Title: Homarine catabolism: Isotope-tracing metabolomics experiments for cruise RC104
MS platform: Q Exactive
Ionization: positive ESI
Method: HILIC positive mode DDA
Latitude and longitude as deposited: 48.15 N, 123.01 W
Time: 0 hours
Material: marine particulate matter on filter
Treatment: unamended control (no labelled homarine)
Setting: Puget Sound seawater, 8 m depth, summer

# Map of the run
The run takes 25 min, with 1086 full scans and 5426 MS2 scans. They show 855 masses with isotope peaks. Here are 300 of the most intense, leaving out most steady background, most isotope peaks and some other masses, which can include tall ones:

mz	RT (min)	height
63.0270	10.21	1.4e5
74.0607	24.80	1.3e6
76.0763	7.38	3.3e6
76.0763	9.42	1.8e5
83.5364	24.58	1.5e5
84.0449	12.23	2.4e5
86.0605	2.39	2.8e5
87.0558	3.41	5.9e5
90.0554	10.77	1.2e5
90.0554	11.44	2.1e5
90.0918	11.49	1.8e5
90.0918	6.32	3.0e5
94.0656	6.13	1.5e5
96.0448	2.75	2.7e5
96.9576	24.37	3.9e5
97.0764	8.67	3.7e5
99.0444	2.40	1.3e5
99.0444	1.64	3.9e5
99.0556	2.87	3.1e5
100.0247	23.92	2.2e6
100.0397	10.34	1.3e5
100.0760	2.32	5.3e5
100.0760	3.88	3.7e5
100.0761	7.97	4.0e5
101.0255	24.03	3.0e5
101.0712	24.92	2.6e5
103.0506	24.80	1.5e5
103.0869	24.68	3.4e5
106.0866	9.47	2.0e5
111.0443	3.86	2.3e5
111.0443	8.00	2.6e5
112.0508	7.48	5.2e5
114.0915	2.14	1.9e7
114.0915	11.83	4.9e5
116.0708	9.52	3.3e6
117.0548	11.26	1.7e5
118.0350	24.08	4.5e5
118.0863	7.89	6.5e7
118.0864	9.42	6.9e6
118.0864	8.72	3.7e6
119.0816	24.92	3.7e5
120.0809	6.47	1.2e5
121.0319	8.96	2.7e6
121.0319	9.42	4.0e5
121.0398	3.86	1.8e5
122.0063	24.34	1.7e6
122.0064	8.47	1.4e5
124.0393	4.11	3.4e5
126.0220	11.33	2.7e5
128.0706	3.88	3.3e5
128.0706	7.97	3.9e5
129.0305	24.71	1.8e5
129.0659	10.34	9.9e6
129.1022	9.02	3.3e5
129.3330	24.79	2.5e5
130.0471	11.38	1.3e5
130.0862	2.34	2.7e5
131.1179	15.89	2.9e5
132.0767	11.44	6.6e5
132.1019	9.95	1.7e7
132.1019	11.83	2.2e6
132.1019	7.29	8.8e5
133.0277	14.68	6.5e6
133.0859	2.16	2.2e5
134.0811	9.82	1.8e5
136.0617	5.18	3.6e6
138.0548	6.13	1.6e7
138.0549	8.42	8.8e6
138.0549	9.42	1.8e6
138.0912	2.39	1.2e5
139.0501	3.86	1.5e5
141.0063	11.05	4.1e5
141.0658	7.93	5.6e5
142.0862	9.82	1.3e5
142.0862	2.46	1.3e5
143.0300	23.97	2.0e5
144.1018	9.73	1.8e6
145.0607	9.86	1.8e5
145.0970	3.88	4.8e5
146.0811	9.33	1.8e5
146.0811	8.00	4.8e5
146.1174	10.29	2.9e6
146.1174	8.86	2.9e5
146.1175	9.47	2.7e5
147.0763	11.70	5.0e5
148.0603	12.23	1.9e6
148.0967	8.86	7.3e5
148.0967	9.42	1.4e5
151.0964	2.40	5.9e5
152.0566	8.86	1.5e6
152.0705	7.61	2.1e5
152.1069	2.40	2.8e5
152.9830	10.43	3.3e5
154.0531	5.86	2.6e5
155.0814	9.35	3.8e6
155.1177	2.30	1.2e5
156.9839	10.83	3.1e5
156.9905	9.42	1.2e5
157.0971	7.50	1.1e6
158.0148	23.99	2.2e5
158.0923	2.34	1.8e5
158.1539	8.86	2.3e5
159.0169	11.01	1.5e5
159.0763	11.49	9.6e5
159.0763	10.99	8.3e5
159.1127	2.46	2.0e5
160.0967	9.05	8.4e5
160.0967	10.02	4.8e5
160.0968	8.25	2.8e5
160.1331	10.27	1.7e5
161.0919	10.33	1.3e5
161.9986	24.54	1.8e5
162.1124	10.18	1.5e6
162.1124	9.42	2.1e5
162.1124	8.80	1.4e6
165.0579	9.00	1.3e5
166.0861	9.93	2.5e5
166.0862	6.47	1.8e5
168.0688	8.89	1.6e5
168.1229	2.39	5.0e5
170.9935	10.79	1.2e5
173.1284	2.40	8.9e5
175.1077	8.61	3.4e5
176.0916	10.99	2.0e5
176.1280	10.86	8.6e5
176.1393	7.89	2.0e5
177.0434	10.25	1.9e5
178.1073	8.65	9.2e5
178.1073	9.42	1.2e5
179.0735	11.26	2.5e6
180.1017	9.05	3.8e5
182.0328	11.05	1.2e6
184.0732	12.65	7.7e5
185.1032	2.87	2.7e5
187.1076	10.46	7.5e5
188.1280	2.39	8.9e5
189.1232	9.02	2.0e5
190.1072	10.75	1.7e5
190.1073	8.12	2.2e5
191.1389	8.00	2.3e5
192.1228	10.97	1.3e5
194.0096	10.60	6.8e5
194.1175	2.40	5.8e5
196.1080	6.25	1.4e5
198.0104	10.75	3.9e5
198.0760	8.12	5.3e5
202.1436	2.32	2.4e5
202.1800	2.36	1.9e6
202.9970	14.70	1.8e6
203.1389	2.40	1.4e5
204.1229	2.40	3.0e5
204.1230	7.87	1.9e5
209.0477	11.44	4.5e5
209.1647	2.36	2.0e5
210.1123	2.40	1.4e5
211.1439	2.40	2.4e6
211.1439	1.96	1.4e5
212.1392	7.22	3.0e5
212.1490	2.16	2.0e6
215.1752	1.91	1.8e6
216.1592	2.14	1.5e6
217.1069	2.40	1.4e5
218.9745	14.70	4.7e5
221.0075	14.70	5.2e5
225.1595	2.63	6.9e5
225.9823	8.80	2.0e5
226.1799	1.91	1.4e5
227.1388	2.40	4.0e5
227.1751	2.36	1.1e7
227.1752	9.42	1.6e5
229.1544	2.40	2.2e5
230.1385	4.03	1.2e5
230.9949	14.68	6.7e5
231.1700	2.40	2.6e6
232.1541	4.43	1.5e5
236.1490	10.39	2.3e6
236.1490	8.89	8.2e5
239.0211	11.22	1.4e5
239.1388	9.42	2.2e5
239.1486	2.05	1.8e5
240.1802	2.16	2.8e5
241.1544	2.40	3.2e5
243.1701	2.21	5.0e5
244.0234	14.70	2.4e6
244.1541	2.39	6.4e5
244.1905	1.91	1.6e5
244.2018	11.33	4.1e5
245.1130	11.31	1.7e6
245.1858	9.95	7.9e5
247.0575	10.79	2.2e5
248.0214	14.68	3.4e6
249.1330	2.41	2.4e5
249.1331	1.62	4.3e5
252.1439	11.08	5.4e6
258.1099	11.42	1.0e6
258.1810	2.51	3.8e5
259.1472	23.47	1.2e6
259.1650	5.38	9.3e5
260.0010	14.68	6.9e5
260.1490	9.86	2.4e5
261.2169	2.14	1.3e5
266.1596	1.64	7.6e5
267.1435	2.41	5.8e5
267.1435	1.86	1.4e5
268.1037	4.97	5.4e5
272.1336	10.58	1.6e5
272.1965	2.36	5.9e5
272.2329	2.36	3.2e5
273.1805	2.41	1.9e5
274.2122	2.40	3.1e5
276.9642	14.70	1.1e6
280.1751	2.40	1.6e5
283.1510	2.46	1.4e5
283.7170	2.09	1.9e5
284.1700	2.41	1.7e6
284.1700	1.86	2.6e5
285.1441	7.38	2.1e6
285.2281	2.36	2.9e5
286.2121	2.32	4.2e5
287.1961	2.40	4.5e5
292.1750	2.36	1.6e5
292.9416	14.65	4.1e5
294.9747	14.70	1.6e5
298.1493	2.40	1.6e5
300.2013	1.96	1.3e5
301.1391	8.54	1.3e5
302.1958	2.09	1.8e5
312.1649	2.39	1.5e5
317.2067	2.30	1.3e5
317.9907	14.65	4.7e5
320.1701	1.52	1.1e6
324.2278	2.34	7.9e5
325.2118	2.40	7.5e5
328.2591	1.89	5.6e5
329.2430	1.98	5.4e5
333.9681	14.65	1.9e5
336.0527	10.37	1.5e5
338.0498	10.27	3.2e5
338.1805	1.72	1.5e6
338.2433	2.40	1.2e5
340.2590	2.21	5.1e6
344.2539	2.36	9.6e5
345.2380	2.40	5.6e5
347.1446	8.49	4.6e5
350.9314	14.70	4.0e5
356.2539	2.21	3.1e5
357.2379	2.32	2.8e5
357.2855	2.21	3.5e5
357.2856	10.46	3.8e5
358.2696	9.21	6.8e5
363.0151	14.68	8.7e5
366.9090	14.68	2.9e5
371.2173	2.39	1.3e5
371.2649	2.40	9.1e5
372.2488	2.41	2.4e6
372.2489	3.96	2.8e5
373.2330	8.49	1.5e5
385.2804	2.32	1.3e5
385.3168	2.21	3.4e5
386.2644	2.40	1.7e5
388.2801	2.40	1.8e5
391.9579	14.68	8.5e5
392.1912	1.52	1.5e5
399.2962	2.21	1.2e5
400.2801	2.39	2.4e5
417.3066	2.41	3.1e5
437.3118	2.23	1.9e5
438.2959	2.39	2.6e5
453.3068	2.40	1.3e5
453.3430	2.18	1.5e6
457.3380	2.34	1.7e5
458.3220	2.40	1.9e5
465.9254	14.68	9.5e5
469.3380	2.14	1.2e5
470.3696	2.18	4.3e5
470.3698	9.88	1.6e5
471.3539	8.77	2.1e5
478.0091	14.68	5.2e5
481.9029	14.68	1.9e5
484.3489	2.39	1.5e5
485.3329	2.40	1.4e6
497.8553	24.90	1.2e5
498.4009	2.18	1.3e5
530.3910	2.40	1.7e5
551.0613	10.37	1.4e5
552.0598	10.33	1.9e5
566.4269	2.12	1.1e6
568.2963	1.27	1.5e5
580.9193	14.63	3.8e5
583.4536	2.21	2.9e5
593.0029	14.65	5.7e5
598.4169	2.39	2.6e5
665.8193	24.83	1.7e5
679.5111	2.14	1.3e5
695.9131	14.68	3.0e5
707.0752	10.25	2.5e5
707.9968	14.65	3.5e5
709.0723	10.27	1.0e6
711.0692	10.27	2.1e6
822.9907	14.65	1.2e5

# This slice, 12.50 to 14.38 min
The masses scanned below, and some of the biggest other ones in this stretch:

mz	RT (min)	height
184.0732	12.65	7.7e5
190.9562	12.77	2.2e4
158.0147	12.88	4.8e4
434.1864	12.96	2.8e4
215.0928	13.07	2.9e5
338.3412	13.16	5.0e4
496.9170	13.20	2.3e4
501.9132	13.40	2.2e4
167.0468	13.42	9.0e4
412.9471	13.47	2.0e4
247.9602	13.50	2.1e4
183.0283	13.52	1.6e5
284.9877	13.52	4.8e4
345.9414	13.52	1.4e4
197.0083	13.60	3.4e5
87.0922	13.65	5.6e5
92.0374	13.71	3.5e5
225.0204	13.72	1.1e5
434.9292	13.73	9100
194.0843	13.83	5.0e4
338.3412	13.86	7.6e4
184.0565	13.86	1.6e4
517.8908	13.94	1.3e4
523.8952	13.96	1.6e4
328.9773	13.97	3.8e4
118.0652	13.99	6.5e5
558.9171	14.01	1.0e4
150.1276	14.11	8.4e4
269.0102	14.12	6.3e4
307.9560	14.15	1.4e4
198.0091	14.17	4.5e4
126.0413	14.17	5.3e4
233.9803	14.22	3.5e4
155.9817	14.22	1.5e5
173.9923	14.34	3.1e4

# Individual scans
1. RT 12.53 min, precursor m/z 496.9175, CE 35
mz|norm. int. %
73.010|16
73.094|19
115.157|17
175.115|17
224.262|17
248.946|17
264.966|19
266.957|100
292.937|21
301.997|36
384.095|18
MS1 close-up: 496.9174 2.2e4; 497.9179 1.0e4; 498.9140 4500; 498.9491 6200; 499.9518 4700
Likely inorganic or metal-containing ion. This scan alone may not settle the call.

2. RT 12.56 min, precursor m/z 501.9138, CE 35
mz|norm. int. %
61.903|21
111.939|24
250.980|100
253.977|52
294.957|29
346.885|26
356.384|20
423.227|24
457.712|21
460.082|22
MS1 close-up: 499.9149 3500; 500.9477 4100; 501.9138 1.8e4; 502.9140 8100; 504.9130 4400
Likely inorganic or metal-containing ion.

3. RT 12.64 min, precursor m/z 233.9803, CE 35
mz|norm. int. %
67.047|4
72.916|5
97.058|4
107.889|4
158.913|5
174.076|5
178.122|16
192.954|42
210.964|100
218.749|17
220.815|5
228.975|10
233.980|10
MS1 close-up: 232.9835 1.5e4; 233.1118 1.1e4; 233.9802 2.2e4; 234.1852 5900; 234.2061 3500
Likely inorganic or metal-containing ion.

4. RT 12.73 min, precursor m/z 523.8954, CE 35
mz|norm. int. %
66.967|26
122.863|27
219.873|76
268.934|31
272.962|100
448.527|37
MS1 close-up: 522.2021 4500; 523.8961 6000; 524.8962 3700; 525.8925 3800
Likely inorganic or metal-containing ion.

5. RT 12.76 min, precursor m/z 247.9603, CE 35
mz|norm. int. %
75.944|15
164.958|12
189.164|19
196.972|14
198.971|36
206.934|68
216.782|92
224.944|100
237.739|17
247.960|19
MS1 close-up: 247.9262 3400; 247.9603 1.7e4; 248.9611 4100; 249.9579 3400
Likely inorganic or metal-containing ion.

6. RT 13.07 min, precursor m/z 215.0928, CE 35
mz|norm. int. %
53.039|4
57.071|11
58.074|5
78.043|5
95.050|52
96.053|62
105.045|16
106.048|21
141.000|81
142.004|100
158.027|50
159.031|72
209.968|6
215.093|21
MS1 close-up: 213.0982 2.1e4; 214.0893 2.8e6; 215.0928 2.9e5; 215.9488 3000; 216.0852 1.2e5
Mass differences fit C4H8 to 159.031. By mass alone: 105.045 C6H5N2+, 95.050 C6H7O+.

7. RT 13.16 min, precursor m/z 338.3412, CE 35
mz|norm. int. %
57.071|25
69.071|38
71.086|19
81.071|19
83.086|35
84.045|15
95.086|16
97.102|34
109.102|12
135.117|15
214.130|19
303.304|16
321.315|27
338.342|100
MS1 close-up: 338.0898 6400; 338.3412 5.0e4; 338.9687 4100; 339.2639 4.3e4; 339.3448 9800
Ion formula C22H44NO+; adduct and structure open. Class: Fatty Acyls.
Fragment ions:
m/z 57.071 C4H9+
m/z 69.071 C5H9+
m/z 71.086 C5H11+
m/z 81.071 C6H9+
m/z 83.086 C6H11+
m/z 84.045 C4H6NO+
m/z 95.086 C7H11+
m/z 97.102 C7H13+
m/z 109.102 C8H13+
m/z 135.117 C10H15+
m/z 321.315 C22H41O+ (loss of NH3)
m/z 338.342 precursor

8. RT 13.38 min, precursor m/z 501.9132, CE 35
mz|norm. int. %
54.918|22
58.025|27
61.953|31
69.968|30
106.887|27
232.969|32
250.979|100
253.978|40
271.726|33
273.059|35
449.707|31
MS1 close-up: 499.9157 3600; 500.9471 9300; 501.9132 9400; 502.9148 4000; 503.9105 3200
Likely inorganic or metal-containing ion.

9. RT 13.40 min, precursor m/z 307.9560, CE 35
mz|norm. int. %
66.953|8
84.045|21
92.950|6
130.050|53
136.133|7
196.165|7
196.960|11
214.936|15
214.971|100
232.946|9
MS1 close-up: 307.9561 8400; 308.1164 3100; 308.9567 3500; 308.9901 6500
Likely inorganic or metal-containing ion.

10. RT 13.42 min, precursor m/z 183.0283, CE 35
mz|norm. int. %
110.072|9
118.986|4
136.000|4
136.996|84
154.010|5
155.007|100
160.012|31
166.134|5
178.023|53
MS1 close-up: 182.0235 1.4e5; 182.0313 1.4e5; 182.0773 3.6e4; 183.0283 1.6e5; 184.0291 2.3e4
No confident match or formula.

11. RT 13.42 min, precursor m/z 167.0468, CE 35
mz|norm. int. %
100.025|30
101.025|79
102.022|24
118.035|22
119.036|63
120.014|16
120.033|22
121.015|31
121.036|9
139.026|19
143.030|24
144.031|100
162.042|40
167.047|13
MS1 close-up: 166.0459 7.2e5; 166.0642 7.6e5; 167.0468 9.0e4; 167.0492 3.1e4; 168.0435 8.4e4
Tentative composition C5H12O4P+. Another ion of the same compound would help confirm this. Much of the strong signal is not assigned to this ion.

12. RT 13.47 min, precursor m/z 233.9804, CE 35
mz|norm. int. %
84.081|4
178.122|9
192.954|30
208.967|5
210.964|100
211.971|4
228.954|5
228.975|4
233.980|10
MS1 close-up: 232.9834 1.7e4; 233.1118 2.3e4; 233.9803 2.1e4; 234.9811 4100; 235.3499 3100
Likely inorganic or metal-containing ion.

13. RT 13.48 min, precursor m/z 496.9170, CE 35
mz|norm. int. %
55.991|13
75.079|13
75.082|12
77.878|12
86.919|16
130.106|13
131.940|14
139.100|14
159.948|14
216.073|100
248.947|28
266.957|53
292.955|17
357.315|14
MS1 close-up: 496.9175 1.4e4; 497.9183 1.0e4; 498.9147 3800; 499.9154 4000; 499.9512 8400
Likely inorganic or metal-containing ion. This scan alone may not settle the call.

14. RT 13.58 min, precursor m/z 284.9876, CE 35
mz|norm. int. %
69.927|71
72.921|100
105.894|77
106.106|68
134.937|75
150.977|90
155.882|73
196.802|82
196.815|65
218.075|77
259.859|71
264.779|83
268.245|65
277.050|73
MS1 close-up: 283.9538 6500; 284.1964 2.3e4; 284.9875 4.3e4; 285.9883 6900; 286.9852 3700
Likely inorganic or metal-containing ion.

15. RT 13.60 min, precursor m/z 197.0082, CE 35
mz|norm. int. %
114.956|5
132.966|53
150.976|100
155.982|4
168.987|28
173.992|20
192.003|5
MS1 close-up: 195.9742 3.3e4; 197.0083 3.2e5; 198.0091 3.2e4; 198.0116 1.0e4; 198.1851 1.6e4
Likely inorganic or metal-containing ion.

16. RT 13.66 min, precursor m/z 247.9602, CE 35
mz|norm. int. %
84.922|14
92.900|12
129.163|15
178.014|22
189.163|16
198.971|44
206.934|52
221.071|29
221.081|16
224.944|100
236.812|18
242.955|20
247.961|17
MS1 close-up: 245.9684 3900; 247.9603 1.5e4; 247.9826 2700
Likely inorganic or metal-containing ion.

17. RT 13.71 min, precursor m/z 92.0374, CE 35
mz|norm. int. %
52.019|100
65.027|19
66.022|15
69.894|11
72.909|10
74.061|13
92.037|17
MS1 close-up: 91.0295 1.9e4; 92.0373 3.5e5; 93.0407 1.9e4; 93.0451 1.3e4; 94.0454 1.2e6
Mass differences fit HCN to 65.027.

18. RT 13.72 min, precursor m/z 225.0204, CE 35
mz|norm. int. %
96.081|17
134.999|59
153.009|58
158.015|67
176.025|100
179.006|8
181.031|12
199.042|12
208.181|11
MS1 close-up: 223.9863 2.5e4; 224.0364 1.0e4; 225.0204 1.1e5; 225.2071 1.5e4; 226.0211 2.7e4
Mass differences fit CO2 to 181.031.

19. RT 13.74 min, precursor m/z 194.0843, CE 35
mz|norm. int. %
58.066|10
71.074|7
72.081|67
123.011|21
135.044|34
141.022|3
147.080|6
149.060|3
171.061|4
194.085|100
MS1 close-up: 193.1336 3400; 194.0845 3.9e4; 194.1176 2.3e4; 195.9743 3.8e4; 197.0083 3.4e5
Tentative composition C7H16NO3S+.
Fragment ions:
m/z 58.066 C3H8N+ (loss of C4H8O3S)
m/z 72.081 C4H10N+ (loss of C3H6O3S)
m/z 123.011 C3H7O3S+ (loss of C4H9N)
m/z 194.085 precursor

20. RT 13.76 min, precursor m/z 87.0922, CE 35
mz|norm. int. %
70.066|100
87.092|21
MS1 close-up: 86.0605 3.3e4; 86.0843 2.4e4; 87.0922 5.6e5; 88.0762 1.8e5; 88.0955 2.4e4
Likely formula C4H10N2 ([M+H]+, ion C4H11N2+).
Fragment ions:
m/z 70.066 C4H8N+ (loss of NH3)
m/z 87.092 precursor

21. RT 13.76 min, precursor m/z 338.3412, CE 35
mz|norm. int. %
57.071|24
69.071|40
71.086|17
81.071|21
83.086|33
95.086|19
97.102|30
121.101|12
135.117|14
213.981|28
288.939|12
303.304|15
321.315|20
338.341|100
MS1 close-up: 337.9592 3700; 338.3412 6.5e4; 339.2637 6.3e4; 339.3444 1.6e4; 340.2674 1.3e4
Probably FA 22:1 amide, C22H43NO, as [M+H]+.
Fragment ions:
m/z 57.071 C4H9+
m/z 69.071 C5H9+
m/z 71.086 C5H11+
m/z 81.071 C6H9+
m/z 83.086 C6H11+
m/z 95.086 C7H11+
m/z 97.102 C7H13+
m/z 121.101 C9H13+
m/z 135.117 C10H15+
m/z 338.341 precursor

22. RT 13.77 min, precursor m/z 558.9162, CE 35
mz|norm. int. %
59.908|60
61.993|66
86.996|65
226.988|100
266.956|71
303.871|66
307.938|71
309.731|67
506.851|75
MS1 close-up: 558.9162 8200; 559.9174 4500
Likely inorganic or metal-containing ion.

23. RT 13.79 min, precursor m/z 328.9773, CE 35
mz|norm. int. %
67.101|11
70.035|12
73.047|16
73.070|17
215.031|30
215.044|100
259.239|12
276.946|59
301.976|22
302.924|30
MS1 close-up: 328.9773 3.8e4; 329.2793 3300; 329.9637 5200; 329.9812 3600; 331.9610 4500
Likely inorganic or metal-containing ion. This scan alone may not settle the call.

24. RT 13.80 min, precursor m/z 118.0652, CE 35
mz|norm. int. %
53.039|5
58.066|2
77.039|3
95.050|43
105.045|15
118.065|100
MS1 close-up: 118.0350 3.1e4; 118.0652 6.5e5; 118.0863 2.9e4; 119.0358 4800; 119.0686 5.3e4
Tentative composition C8H8N+.

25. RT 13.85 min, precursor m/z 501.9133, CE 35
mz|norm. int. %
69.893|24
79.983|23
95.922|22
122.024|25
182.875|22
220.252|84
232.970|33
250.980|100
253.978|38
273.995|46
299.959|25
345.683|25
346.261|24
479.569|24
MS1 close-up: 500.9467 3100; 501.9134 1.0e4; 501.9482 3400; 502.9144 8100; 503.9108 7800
Likely inorganic or metal-containing ion.

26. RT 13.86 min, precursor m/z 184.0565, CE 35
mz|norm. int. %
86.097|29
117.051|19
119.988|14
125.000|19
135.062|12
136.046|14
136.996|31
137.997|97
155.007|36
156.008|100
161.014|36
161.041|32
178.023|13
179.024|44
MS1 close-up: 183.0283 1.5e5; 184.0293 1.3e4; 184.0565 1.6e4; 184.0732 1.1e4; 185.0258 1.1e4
No annotation. The spectrum may be mixed.

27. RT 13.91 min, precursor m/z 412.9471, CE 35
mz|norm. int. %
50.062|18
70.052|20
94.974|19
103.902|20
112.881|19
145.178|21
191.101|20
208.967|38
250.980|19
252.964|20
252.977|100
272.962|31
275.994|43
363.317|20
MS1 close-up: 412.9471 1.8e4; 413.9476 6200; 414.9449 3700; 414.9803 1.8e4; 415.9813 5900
Likely inorganic or metal-containing ion.

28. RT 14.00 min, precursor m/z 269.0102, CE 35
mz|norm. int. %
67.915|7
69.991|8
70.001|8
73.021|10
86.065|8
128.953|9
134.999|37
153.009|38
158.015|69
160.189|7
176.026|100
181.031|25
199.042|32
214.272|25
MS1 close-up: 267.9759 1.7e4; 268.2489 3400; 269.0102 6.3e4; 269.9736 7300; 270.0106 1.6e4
Likely metal adduct ion.

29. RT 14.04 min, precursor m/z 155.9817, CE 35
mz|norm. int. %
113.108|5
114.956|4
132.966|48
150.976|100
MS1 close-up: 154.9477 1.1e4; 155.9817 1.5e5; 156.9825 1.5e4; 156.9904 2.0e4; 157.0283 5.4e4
Likely inorganic or metal-containing ion.

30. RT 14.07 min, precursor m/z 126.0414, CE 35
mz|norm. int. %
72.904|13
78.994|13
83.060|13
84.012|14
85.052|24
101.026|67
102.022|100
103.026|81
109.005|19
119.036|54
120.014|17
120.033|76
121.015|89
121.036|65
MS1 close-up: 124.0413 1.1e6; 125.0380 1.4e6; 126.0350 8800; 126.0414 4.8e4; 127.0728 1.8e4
No confident match or formula.

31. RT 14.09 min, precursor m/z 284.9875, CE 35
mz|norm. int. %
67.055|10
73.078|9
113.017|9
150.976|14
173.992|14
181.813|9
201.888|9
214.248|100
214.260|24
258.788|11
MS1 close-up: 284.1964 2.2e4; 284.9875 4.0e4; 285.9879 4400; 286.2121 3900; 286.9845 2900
Likely inorganic or metal-containing ion. This scan alone may not settle the call.

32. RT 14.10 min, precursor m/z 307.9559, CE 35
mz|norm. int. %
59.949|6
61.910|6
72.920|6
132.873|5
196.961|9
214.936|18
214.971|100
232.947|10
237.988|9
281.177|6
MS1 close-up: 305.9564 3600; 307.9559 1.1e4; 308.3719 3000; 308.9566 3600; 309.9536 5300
Likely inorganic or metal-containing ion.

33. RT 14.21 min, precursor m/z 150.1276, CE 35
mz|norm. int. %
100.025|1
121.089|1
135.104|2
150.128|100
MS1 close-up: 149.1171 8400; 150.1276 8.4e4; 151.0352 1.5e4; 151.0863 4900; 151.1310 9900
Ion formula C10H16N+; adduct and structure open.
Fragment ions:
m/z 121.089 C8H11N+•
m/z 135.104 C9H13N+•
m/z 150.128 precursor

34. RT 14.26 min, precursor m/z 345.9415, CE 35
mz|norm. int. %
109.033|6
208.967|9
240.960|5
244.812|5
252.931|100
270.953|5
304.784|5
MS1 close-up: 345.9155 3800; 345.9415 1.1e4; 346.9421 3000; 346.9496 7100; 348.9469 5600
Likely inorganic or metal-containing ion.

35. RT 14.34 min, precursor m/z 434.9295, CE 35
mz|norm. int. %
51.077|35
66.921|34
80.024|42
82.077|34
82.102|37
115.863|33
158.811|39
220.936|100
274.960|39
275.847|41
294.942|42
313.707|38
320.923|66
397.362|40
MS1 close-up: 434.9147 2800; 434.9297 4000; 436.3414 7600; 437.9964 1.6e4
Likely inorganic or metal-containing ion.

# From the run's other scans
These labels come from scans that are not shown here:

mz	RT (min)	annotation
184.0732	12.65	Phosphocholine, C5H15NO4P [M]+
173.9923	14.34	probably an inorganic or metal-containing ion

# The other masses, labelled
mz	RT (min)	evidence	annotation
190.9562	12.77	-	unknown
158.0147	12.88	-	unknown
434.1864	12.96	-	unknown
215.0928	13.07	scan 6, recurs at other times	unknown (perhaps background, or a peak's tail)
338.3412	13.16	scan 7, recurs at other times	C22H44NO+ (perhaps background, or a peak's tail)
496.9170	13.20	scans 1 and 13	probably an inorganic or metal-containing ion
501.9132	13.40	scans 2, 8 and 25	probably an inorganic or metal-containing ion
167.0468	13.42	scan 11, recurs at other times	tentatively C5H12O4P+ (the spectrum may be mixed) (perhaps background, or a peak's tail)
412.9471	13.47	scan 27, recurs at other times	probably an inorganic or metal-containing ion (perhaps background, or a peak's tail)
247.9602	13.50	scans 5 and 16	probably an inorganic or metal-containing ion
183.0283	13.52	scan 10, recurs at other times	unknown (perhaps background, or a peak's tail)
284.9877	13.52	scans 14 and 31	probably an inorganic or metal-containing ion
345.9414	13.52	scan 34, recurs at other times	probably an inorganic or metal-containing ion (perhaps background, or a peak's tail)
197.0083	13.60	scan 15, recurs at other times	probably an inorganic or metal-containing ion (perhaps background, or a peak's tail)
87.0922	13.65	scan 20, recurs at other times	probably C4H10N2 [M+H]+ (perhaps background, or a peak's tail)
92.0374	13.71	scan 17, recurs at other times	unknown (perhaps background, or a peak's tail)
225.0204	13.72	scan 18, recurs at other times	unknown (perhaps background, or a peak's tail)
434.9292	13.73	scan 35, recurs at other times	probably an inorganic or metal-containing ion (perhaps background, or a peak's tail)
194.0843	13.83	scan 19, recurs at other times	tentatively C7H16NO3S+ (perhaps background, or a peak's tail)
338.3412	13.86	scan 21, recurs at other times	likely FA 22:1 amide, C22H43NO [M+H]+, usually a lab contaminant (perhaps background, or a peak's tail)
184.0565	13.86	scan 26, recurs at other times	unknown (perhaps background, or a peak's tail)
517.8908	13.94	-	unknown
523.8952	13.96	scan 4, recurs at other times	probably an inorganic or metal-containing ion (perhaps background, or a peak's tail)
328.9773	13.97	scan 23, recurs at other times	probably an inorganic or metal-containing ion (perhaps background, or a peak's tail)
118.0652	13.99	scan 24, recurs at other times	tentatively C8H8N+ (perhaps background, or a peak's tail)
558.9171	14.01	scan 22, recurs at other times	probably an inorganic or metal-containing ion (perhaps background, or a peak's tail)
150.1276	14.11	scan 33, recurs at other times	C10H16N+ (perhaps background, or a peak's tail)
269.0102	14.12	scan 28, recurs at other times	probably a metal adduct ion (perhaps background, or a peak's tail)
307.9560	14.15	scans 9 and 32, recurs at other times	probably an inorganic or metal-containing ion (perhaps background, or a peak's tail)
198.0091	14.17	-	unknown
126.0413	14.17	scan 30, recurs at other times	unknown (perhaps background, or a peak's tail)
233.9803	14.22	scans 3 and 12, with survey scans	probably an isotope peak of 231.9827
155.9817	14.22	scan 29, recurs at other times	probably an inorganic or metal-containing ion (perhaps background, or a peak's tail)